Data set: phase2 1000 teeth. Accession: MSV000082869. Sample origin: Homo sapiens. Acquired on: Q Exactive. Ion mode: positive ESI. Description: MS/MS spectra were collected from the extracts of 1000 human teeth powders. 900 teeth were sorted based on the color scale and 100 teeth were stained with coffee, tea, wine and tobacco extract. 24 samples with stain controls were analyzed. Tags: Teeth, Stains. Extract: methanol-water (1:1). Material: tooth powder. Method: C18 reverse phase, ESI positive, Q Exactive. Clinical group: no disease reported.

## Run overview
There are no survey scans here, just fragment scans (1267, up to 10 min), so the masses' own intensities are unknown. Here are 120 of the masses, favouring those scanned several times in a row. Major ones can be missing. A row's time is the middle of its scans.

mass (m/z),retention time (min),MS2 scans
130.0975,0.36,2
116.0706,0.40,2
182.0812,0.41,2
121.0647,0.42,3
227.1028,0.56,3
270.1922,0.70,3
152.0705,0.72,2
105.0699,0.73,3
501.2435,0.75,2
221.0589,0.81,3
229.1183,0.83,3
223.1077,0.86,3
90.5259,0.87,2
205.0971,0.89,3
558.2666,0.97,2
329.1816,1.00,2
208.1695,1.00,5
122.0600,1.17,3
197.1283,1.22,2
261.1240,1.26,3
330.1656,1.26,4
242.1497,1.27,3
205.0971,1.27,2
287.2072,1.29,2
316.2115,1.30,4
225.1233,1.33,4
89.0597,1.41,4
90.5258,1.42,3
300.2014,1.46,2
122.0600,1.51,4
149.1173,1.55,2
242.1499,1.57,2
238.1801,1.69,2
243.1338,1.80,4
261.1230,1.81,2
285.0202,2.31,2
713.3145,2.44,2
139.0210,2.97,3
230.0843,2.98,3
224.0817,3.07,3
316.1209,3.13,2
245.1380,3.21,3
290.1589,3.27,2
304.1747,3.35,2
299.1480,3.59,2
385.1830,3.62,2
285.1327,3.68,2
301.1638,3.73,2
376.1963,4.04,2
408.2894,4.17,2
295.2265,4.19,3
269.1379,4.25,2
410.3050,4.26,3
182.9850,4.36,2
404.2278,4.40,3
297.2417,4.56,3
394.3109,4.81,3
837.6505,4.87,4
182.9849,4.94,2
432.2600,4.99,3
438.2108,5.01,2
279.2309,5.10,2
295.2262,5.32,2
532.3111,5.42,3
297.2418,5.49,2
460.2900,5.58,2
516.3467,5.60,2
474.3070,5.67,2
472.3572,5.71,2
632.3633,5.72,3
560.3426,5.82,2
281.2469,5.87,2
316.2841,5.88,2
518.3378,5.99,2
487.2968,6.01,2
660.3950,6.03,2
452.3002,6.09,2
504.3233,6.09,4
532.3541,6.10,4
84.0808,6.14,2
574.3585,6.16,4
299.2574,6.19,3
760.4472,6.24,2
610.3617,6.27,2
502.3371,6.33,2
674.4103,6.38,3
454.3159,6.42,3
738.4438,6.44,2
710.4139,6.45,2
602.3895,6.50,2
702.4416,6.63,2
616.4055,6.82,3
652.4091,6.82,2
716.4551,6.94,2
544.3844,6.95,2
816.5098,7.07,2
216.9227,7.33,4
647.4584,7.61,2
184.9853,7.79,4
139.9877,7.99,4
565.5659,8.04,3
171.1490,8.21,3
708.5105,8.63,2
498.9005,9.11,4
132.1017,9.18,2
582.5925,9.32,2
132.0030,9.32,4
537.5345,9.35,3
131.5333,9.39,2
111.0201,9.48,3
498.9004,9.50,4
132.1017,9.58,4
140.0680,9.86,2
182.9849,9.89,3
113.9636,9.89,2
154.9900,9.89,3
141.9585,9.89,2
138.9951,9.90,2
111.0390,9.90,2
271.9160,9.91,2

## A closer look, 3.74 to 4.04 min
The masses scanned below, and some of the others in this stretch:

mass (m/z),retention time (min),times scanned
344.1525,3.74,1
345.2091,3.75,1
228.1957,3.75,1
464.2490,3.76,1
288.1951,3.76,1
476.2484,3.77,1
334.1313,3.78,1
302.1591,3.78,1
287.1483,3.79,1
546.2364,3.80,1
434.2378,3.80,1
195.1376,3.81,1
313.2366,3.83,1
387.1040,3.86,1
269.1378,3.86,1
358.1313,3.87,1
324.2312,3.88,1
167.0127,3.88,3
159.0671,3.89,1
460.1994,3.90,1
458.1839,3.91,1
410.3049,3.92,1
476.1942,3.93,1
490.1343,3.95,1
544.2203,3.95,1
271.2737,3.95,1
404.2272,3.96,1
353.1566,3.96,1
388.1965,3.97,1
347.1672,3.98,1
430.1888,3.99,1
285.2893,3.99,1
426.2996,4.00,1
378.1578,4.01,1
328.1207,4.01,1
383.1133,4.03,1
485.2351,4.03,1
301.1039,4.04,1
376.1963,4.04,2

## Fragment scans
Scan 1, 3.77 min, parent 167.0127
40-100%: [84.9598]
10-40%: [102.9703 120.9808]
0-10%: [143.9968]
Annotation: Reads as inorganic or metal-containing ion.

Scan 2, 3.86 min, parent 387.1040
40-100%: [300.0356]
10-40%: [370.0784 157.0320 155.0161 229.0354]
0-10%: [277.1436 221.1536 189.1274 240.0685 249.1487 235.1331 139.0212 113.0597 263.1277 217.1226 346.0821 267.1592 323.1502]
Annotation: Ion formula probably C18H20NaO8+. This ion alone may not settle the call. Some main peaks are unassigned, so the spectrum may be mixed.

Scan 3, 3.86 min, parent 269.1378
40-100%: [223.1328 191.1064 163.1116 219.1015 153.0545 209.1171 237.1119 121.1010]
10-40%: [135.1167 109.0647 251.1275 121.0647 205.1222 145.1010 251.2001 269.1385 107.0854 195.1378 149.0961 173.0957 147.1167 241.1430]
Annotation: Ion formula C14H21O5+; adduct and structure open.
Peaks: 107.0854 C8H11+; 109.0647 C7H9O+; 121.0647 C8H9O+; 121.1010 C9H13+; 135.1167 C10H15+; 145.1010 C11H13+; 147.1167 C11H15+; 149.0961 C10H13O+; 153.0545 C8H9O3+; 163.1116 C11H15O+; 173.0957 C12H13O+; 191.1064 C12H15O2+; 195.1378 C12H19O2+; 205.1222 C13H17O2+; 209.1171 C12H17O3+; 219.1015 C13H15O3+; 223.1328 C13H19O3+; 237.1119 C13H17O4+; 241.1430 C13H21O4+; 251.1275 C14H19O4+; 269.1385 C14H21O5+ (precursor)

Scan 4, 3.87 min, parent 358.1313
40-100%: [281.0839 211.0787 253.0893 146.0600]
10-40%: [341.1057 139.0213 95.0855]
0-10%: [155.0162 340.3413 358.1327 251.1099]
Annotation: Ion formula probably C16H24NO6S+.
Peaks: 95.0855 C7H11+; 139.0213 C7H7OS+; 146.0600 C9H8NO+; 155.0162 C7H7O2S+; 211.0787 C11H15O2S+; 251.1099 C14H19O2S+; 253.0893 C13H17O3S+; 281.0839 C14H17O4S+; 341.1057 C16H21O6S+; 358.1327 C16H24NO6S+ (precursor)

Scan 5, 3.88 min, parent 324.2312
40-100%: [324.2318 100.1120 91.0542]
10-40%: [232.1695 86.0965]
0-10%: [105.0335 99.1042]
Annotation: Ion formula C22H30NO+; adduct and structure open.
Peaks: 86.0965 C5H12N+; 91.0542 C7H7+; 100.1120 C6H14N+; 105.0335 C7H5O+; 232.1695 C15H22NO+; 324.2318 C22H30NO+ (precursor)

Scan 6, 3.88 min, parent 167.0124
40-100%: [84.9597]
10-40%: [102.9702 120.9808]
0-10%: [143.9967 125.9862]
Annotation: Reads as inorganic or metal-containing ion.

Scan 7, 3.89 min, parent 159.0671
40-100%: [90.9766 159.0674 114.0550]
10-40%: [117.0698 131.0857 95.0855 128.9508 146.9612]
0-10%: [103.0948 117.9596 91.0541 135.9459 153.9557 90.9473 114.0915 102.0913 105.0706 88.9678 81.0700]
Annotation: By mass alone: 117.0698 C9H9+, 105.0706 C8H9+, 95.0855 C7H11+, 91.0541 C7H7+.

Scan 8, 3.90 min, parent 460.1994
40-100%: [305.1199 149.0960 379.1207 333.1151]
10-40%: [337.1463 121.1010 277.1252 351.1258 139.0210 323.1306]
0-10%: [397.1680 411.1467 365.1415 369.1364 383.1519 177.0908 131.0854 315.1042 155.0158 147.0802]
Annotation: By mass alone: 149.0960 C10H13O+, 121.1010 C9H13+.

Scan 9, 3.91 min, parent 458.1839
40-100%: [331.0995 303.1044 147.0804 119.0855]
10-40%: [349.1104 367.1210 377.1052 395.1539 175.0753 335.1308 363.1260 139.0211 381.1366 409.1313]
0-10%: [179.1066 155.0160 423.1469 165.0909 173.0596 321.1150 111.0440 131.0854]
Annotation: Neutral losses: C3H9NO2 to 367.1210. By mass alone: 119.0855 C9H11+. Candidate ion formulas, none certain: C21H32NO8S+ 0.29.

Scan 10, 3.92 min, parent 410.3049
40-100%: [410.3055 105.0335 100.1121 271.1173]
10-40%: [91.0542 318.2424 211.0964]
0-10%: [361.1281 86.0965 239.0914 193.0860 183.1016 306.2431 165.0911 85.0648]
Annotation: Ion formula probably C27H40NO2+.
Peaks: 85.0648 C5H9O+; 86.0965 C5H12N+; 91.0542 C7H7+; 100.1121 C6H14N+; 105.0335 C7H5O+; 165.0911 C10H13O2+; 306.2431 C19H32NO2+; 318.2424 C20H32NO2+; 410.3055 C27H40NO2+ (precursor)

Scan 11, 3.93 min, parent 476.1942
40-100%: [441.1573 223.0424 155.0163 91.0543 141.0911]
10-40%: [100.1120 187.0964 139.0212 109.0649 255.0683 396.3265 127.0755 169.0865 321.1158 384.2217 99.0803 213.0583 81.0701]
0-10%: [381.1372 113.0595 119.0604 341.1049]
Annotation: Neutral losses: H2O + NH3 to 441.1573. By mass alone: 169.0865 C9H13O3+, 141.0911 C8H13O2+, 127.0755 C7H11O2+, 119.0604 C7H7N2+, 113.0595 C6H9O2+, 109.0649 C7H9O+, 100.1120 C6H14N+, 99.0803 C6H11O+, 91.0543 C7H7+, 81.0701 C6H9+. Candidate ion formulas, none certain: C21H34NO9S+ 0.39.

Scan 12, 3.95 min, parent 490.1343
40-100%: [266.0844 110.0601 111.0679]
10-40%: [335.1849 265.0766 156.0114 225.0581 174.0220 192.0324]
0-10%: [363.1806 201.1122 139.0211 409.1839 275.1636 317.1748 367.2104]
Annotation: Candidate ion formulas, none certain: C24H28NO6S2+ 0.69. Top candidate: [M+H]+ of C24H27NO6S2. If C24H28NO6S2+: assigned ions: 317.1748 C19H25O4+, 275.1636 C17H23O3+, 266.0844 C13H16NO3S+, 225.0581 C11H13O3S+, 201.1122 C10H17O4+, 192.0324 C6H10NO4S+, 174.0220 C6H8NO3S+, 156.0114 C6H6NO2S+, 139.0211 C7H7OS+, 110.0601 C6H8NO+.

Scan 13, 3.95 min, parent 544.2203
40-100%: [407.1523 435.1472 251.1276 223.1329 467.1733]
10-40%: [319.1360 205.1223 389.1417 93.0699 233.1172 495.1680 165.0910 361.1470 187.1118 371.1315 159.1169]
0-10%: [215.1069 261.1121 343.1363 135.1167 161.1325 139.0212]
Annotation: By mass alone: 161.1325 C12H17+, 159.1169 C12H15+, 135.1167 C10H15+, 93.0699 C7H9+.

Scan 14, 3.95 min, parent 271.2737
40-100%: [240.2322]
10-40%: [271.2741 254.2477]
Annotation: [M+H]+ of C16H34N2O; a weak lead is N-[3-(methylamino)propyl]dodecanamide, CCCCCCCCCCCC(=O)NCCCNC or something close to it.
Peaks: 240.2322 C15H30NO+; 254.2477 C16H32NO+; 271.2741 C16H35N2O+ (precursor)

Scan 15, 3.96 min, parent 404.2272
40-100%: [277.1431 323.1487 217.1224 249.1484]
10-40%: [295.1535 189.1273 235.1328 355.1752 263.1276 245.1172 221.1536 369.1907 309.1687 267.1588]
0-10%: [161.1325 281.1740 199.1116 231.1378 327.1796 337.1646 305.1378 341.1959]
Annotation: Ion C19H34NO8+, likely [M+NH4]+ of C19H30O8; structure open.
Peaks: 161.1325 C12H17+; 189.1273 C13H17O+; 199.1116 C14H15O+; 217.1224 C14H17O2+; 221.1536 C14H21O2+; 267.1588 C15H23O4+; 277.1431 C16H21O4+; 281.1740 C16H25O4+; 295.1535 C16H23O5+; 305.1378 C17H21O5+; 309.1687 C17H25O5+; 323.1487 C17H23O6+; 327.1796 C17H27O6+; 337.1646 C18H25O6+; 341.1959 C18H29O6+; 355.1752 C18H27O7+; 369.1907 C19H29O7+

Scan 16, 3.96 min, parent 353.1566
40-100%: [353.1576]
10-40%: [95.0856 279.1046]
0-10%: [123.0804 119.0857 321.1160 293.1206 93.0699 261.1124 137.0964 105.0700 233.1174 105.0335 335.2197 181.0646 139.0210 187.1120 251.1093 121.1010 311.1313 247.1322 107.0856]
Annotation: Ion formula probably C16H26NaO7+. This ion alone may not settle the call.
Peaks: 93.0699 C7H9+; 95.0856 C7H11+; 105.0335 C7H5O+; 105.0700 C8H9+; 107.0856 C8H11+; 119.0857 C9H11+; 121.1010 C9H13+; 123.0804 C8H11O+; 137.0964 C9H13O+; 181.0646 C13H9O+; 187.1120 C13H15O+; 233.1174 C14H17O3+; 247.1322 C15H19O3+; 261.1124 C15H17O4+; 353.1576 C16H26NaO7+ (precursor)

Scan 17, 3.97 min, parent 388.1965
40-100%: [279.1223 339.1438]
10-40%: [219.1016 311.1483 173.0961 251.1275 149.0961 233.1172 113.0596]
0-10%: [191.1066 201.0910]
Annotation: Ion formula probably C18H30NO8+.
Peaks: 113.0596 C6H9O2+; 149.0961 C10H13O+; 173.0961 C12H13O+; 191.1066 C12H15O2+; 201.0910 C13H13O2+; 251.1275 C14H19O4+; 279.1223 C15H19O5+; 311.1483 C16H23O6+; 339.1438 C17H23O7+

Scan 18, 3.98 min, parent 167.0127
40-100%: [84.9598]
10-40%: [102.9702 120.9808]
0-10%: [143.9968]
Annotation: Reads as inorganic or metal-containing ion.

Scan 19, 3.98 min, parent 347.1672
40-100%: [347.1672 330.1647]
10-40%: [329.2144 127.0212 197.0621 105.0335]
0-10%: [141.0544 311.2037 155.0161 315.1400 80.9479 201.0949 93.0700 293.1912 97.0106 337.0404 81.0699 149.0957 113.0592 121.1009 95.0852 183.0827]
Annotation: Ion formula probably C20H27O3S+.
Possible structures for C20H26O3S [M+H]+ (probability): Cc1cc(O)c(C(C)C)cc1S(=O)c1cc(C(C)C)c(O)cc1C (in silico) 0.12; not listed 0.88
Peaks: 81.0699 C6H9+; 93.0700 C7H9+; 95.0852 C7H11+; 97.0106 C5H5S+; 105.0335 C7H5O+; 113.0592 C6H9O2+; 121.1009 C9H13+; 127.0212 C6H7OS+; 141.0544 C7H9O3+; 149.0957 C10H13O+; 155.0161 C7H7O2S+; 197.0621 C10H13O2S+; 201.0949 C10H17O2S+; 315.1400 C19H23O2S+; 330.1647 C20H26O2S+•; 347.1672 C20H27O3S+ (precursor)

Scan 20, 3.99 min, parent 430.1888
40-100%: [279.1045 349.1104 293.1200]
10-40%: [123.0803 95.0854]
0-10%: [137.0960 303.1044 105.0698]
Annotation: Candidate ion formulas, none certain: C20H32NO7S+ 0.83. If C20H32NO7S+: peaks explained: 349.1104 C18H21O5S+, 303.1044 C17H19O3S+, 293.1200 C16H21O3S+, 279.1045 C15H19O3S+, 137.0960 C9H13O+, 123.0803 C8H11O+, 105.0698 C8H9+, 95.0854 C7H11+.

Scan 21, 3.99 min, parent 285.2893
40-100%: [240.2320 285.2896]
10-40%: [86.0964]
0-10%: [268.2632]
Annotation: Ion C17H37N2O+, likely [M+H]+ of C17H36N2O; structure open.
Peaks: 86.0964 C5H12N+; 240.2320 C15H30NO+; 268.2632 C17H34NO+; 285.2896 C17H37N2O+ (precursor)

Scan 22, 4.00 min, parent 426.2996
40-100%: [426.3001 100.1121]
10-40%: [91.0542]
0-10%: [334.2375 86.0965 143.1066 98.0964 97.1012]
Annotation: Ion formula C27H40NO3+; adduct and structure open.
Peaks: 86.0965 C5H12N+; 91.0542 C7H7+; 97.1012 C7H13+; 98.0964 C6H12N+; 100.1121 C6H14N+; 143.1066 C8H15O2+; 334.2375 C20H32NO3+; 426.3001 C27H40NO3+ (precursor)

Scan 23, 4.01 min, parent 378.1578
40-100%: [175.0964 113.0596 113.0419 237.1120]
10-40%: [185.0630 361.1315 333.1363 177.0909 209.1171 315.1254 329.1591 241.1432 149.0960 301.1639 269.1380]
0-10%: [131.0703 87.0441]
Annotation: Ion formula probably C16H28NO7S+.
Peaks: 87.0441 C4H7O2+; 113.0419 C6H9S+; 113.0596 C6H9O2+; 131.0703 C6H11O3+; 149.0960 C10H13O+; 175.0964 C8H15O4+; 177.0909 C11H13O2+; 185.0630 C9H13O2S+; 209.1171 C12H17O3+; 237.1120 C13H17O4+; 241.1432 C13H21O4+; 269.1380 C14H21O5+; 301.1639 C15H25O6+; 315.1254 C15H23O5S+; 329.1591 C16H25O7+; 333.1363 C15H25O6S+; 361.1315 C16H25O7S+

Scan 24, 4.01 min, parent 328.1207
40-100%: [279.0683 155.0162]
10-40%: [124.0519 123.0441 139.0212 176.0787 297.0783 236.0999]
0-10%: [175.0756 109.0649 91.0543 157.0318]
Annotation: Ion formula probably C15H22NO5S+.
Peaks: 91.0543 C7H7+; 109.0649 C7H9O+; 123.0441 C7H7O2+; 124.0519 C7H8O2+•; 139.0212 C7H7OS+; 155.0162 C7H7O2S+; 157.0318 C7H9O2S+; 175.0756 C11H11O2+; 279.0683 C14H15O4S+; 297.0783 C14H17O5S+

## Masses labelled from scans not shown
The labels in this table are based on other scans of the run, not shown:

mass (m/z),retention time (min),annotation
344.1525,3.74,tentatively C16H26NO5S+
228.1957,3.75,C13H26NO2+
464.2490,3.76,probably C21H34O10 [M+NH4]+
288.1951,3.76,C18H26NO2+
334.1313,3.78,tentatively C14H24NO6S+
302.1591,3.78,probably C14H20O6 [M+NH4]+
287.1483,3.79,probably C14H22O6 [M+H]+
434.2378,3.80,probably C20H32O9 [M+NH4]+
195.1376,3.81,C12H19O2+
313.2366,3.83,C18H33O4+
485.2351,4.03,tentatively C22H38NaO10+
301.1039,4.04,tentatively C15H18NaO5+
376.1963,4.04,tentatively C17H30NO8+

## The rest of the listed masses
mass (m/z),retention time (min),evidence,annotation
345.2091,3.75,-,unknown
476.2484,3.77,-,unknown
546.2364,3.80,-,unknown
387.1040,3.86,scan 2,tentatively C18H20NaO8+ (the spectrum may be mixed)
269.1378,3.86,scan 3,C14H21O5+
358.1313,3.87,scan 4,tentatively C16H24NO6S+
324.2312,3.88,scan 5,C22H30NO+
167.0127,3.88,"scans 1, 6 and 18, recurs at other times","probably an inorganic or metal-containing ion (perhaps background, or a peak's tail)"
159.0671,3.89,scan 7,unknown
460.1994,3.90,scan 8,unknown
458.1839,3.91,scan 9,unknown
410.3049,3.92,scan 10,tentatively C27H40NO2+
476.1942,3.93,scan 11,unknown
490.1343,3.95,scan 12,unknown
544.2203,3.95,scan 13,unknown
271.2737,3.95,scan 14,"tentatively N-[3-(methylamino)propyl]dodecanamide or an isomer, C16H34N2O [M+H]+, usually a lab contaminant"
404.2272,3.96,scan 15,probably C19H30O8 [M+NH4]+
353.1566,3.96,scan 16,tentatively C16H26NaO7+
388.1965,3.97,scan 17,tentatively C18H30NO8+
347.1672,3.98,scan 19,tentatively C20H27O3S+
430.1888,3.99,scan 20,unknown
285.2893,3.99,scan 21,probably C17H36N2O [M+H]+
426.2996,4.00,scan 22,C27H40NO3+
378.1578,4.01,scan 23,tentatively C16H28NO7S+
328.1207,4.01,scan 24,tentatively C15H22NO5S+
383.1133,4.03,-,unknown